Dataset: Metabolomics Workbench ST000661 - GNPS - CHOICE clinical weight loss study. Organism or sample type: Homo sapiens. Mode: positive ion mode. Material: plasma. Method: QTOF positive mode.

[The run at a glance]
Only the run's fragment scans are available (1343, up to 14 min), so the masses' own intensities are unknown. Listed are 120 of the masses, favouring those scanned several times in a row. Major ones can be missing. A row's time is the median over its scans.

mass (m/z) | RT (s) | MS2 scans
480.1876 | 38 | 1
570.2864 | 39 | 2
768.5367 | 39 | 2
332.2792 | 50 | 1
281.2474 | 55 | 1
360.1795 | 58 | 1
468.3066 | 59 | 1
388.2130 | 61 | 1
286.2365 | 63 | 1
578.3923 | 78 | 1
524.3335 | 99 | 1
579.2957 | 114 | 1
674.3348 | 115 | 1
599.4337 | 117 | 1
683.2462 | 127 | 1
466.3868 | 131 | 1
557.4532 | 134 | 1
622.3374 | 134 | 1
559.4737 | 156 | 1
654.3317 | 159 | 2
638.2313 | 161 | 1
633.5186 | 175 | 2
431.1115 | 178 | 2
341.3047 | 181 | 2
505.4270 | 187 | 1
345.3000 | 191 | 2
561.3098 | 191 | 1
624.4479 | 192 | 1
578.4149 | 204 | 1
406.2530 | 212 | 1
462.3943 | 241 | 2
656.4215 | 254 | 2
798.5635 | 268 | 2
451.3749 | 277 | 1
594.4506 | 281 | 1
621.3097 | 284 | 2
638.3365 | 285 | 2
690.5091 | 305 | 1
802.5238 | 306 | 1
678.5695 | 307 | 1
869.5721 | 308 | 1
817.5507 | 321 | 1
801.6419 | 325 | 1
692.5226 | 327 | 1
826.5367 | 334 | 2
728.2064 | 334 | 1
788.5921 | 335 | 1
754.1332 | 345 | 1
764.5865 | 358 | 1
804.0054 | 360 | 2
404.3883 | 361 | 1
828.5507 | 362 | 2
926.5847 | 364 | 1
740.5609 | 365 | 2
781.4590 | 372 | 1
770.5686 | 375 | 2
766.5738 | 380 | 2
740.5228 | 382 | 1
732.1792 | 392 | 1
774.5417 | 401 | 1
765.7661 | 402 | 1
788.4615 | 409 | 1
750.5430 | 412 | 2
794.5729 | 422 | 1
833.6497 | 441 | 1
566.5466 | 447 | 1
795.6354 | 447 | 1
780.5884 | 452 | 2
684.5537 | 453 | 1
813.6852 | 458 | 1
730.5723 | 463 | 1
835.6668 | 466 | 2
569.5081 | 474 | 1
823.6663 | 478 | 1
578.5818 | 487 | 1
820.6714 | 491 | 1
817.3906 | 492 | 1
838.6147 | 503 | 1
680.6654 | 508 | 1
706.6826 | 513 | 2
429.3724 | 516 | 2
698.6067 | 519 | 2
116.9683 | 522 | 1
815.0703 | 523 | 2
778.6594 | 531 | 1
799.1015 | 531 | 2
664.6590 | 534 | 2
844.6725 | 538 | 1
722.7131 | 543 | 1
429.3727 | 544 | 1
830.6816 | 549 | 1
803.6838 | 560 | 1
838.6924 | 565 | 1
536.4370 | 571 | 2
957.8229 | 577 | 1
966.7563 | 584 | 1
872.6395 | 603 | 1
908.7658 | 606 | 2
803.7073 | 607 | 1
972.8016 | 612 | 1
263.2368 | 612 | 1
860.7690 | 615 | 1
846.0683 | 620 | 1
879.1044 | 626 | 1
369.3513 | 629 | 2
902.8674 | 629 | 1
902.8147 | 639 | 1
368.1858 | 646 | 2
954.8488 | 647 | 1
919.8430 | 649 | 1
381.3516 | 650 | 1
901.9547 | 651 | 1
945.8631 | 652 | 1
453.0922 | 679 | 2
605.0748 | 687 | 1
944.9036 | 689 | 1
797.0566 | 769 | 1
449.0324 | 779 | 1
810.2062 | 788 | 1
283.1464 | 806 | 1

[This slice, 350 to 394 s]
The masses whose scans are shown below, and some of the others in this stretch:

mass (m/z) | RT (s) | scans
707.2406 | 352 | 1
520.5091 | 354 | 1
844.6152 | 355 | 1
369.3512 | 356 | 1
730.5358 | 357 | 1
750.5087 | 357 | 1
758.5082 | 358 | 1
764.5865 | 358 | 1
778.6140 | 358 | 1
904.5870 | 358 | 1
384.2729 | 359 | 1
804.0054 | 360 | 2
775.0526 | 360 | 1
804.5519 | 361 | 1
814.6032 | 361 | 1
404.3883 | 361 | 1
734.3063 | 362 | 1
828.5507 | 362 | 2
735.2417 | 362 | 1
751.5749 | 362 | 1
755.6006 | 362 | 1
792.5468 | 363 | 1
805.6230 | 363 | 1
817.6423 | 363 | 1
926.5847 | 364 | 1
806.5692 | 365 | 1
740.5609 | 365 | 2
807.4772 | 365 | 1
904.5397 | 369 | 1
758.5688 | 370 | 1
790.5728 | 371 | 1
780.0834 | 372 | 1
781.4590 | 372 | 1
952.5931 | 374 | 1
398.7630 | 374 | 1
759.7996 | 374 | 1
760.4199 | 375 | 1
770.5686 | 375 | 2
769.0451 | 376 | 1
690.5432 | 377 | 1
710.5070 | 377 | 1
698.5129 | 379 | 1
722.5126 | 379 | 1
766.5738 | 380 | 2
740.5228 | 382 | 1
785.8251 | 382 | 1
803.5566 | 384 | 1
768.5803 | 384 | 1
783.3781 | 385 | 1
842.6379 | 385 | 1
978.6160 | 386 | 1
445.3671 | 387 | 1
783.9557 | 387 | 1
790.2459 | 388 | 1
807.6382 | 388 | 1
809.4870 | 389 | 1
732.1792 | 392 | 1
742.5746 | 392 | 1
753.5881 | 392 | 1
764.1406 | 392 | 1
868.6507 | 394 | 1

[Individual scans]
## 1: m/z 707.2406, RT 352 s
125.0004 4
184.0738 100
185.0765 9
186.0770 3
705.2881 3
Ranked ion formulas (unconfirmed): C34H40N2NaO13+ 0.08. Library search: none.

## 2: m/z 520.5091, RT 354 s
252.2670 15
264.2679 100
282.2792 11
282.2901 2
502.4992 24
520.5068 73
Fragment formulas: 502.4992 C34H64NO+, 264.2679 C18H34N+. Fragments are those of a ceramide. Mass fits Cer 18:1;O2/16:0, C34H67NO3, as [M+H-H2O]+. Double-bond positions are not determined.

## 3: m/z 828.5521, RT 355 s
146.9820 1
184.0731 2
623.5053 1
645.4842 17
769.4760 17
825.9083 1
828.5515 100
Likely formula C46H80NO8P ([M+Na]+, ion C46H80NNaO8P+). (p = 0.92)

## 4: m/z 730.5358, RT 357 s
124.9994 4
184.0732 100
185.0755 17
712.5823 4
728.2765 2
Lipid: PC 32:2 (C40H76NO8P, [M+H]+).

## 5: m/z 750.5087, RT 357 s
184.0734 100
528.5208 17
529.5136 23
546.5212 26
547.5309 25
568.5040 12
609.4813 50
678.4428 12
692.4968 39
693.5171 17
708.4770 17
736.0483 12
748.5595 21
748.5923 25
Fragments are those of a phosphatidylcholine. Mass fits PC 34:6, C42H72NO8P, as [M+H]+.

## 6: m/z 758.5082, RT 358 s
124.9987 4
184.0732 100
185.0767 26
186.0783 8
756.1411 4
A weak lead: PC 31:0, C39H78NO8P, [M+K]+. Another ion of the same compound would help confirm this. (p = 0.70)

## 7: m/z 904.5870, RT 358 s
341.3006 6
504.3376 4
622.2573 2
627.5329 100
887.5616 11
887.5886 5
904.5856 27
PI 38:4, C47H83O13P, [M+NH4]+; phosphatidylinositol by its class-specific fragments.

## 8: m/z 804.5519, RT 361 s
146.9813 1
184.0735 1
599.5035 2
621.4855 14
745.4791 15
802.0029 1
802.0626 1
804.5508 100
Fragments: 745.4791 C41H71NaO8P+, 146.9813 C2H5NaO4P+. Likely formula C44H80NO8P ([M+Na]+, ion C44H80NNaO8P+). (p = 0.92)

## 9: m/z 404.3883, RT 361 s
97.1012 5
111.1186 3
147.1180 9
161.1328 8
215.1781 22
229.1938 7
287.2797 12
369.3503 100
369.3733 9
The ion is C27H50NO+. (p = 0.96)

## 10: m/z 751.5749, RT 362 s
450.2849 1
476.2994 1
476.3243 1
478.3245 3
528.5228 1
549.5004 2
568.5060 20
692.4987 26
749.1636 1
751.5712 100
Fragment formulas: 692.4987 C38H72NNaO6P+, 478.3245 C22H50NNaO6P+. Likely formula C41H81N2O6P ([M+Na]+, ion C41H81N2NaO6P+). (p = 0.82)

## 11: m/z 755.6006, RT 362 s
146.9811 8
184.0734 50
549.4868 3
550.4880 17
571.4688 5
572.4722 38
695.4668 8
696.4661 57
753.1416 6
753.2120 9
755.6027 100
The ion is C41H85N2NaO6P+. Another ion of the same compound would help confirm this.

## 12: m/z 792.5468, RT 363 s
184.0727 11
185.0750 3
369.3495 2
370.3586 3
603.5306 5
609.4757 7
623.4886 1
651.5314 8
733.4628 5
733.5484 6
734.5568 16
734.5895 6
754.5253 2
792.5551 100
Mass differences fit C2H8NO4P to 651.5314. Ion formula probably C45H79NO8P+.

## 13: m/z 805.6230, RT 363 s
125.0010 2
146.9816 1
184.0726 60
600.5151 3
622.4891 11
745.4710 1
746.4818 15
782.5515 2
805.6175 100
Likely formula C47H85N2O6P ([M+H]+, ion C47H86N2O6P+). This scan alone may not settle the call. (p = 0.82)

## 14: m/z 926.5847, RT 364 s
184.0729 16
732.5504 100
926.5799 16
Ion formula probably C51H86NNaO10P+. Another ion of the same compound would help confirm this.

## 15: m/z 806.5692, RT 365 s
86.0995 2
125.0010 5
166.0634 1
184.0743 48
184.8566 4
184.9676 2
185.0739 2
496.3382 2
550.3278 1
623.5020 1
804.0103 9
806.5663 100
Comes out with scan 3, and together they fit one molecule, C46H80NO8P, as [M+Na]+ there and [M+H]+ here. Assigned product ions: 496.3382 C24H51NO7P+, 184.0743 C5H15NO4P+. Level 3: PC 38:6 | C46H80NO8P | [M+H]+.

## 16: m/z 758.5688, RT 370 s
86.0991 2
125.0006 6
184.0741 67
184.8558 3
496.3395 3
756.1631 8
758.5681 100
Fragment formulas: 184.0741 C5H15NO4P+, 125.0006 C2H6O4P+. phosphatidylcholine; PC 34:2; C42H80NO8P; [M+H]+. Sum composition; the individual chains are not resolved.

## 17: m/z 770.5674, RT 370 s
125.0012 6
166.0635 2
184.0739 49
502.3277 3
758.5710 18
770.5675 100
The ion is C43H81NO8P+. (p = 0.93)

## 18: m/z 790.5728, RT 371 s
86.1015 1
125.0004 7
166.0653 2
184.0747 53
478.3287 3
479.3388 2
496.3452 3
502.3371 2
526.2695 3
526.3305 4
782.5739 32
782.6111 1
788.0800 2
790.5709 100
[M+H]+ of PC O-38:7, C46H80NO7P (rule-based lipid annotation). Sum composition; the individual chains are not resolved.

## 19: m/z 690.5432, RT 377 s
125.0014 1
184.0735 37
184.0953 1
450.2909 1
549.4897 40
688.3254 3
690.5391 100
ether phosphatidylcholine; PC O-30:1; C38H76NO7P; [M+H]+.

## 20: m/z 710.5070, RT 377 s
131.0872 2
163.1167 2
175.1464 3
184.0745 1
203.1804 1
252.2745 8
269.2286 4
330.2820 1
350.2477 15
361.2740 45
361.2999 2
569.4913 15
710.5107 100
Mass differences fit C2H8NO4P to 569.4913. Ion formula probably C40H73NO7P+.

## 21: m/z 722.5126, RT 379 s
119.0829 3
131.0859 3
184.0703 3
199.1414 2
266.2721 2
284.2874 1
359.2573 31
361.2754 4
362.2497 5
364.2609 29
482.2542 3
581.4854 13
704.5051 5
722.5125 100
The ion is C41H73NO7P+. (p = 1.00) Likely class: Glycerophospholipids.

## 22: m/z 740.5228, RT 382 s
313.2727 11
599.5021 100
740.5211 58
The ion is C41H75NO8P+. (p = 1.00)

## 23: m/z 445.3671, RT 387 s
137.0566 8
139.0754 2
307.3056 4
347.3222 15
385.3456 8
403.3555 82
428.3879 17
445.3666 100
The ion is C29H49O3+. This scan alone may not settle the call. (p = 0.96).
Candidates, with the chance of each:
CC(=O)Oc1cc(C)c2c(c1)CCC(C)(CCCC(C)CCCC(C)CCCC(C)C)O2 as [M+H]+ (0.14)
Alpha-Tocospiro A, CC(=O)C1(O)C(C)=C(C)C(=O)C12CCC(C)(CCCC(C)CCCC(C)CCCC(C)C)O2 as [M+H-H2O]+ (0.03)
not listed (0.83)

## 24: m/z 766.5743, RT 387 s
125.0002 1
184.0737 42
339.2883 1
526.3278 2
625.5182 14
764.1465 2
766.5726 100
[M+H]+ of PC O-36:5, C44H80NO7P (rule-based lipid annotation).

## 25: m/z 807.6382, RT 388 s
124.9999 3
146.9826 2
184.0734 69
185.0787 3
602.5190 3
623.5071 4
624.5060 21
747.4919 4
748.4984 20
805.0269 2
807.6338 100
A weak lead: SM 42:5;O2, C47H87N2O6P, [M+H]+. (p = 0.69)

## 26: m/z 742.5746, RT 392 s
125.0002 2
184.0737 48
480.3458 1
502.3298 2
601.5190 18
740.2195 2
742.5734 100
Fragment formulas: 601.5190 C39H69O4+, 502.3298 C26H49NO6P+, 184.0737 C5H15NO4P+. [M+H]+ of PC O-34:3, C42H80NO7P (rule-based lipid annotation). Only the total of carbons and double bonds is known.

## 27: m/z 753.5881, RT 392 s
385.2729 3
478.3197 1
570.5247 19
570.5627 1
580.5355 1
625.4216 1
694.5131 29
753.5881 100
Likely formula C41H83N2O6P ([M+Na]+, ion C41H83N2NaO6P+). (p = 0.86)

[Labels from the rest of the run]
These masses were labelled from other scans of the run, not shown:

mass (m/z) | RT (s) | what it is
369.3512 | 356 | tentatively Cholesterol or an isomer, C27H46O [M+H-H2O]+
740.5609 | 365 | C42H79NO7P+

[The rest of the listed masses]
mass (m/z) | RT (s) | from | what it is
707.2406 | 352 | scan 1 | unlabelled
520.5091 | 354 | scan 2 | Cer 18:1;O2/16:0, C34H67NO3 [M+H-H2O]+
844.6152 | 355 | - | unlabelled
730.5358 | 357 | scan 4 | PC 32:2, C40H76NO8P [M+H]+
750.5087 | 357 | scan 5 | PC 34:6, C42H72NO8P [M+H]+
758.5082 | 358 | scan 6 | tentatively PC 31:0, C39H78NO8P [M+K]+
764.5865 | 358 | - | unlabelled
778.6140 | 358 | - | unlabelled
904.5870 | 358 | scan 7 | PI 38:4, C47H83O13P [M+NH4]+
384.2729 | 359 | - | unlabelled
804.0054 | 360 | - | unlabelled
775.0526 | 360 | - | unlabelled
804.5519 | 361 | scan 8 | probably C44H80NO8P [M+Na]+
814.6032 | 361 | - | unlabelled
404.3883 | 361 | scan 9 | C27H50NO+
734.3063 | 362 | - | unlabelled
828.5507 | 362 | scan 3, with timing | probably [M+Na]+ of the molecule that gives 806.5692 (PC 38:6)
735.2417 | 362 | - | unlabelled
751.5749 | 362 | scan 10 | probably C41H81N2O6P [M+Na]+
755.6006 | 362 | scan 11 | probably C41H85N2NaO6P+
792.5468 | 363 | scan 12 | tentatively C45H79NO8P+
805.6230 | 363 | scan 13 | probably C47H85N2O6P [M+H]+
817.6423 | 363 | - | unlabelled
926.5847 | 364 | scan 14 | tentatively C51H86NNaO10P+
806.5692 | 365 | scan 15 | PC 38:6, C46H80NO8P [M+H]+
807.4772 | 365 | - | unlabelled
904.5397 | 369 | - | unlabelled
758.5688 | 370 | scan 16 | PC 34:2, C42H80NO8P [M+H]+
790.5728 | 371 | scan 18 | PC O-38:7, C46H80NO7P [M+H]+
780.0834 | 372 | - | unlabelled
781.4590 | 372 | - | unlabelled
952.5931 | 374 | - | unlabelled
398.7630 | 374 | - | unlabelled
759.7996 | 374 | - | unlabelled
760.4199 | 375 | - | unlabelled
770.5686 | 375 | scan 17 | C43H81NO8P+
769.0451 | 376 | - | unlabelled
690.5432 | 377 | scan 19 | PC O-30:1, C38H76NO7P [M+H]+
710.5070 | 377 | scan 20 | tentatively C40H73NO7P+
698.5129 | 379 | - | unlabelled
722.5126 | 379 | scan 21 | C41H73NO7P+
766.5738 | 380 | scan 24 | PC O-36:5, C44H80NO7P [M+H]+
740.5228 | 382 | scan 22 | C41H75NO8P+
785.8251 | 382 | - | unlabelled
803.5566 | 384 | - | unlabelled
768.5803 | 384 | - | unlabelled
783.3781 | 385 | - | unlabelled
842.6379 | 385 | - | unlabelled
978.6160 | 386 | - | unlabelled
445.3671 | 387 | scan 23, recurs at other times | probably C29H49O3+ (perhaps background, or a peak's tail)
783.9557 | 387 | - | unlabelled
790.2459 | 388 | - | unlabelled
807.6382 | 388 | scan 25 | tentatively SM 42:5;O2, C47H87N2O6P [M+H]+
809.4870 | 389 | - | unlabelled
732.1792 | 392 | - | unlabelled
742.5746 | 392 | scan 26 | PC O-34:3, C42H80NO7P [M+H]+
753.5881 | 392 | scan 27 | probably C41H83N2O6P [M+Na]+
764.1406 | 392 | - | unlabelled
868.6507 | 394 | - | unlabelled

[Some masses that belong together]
- At 365 s, 2 masses probably come from one molecule, PC 38:6 (C46H80NO8P): 806.5692 [M+H]+ and 828.5507 [M+Na]+.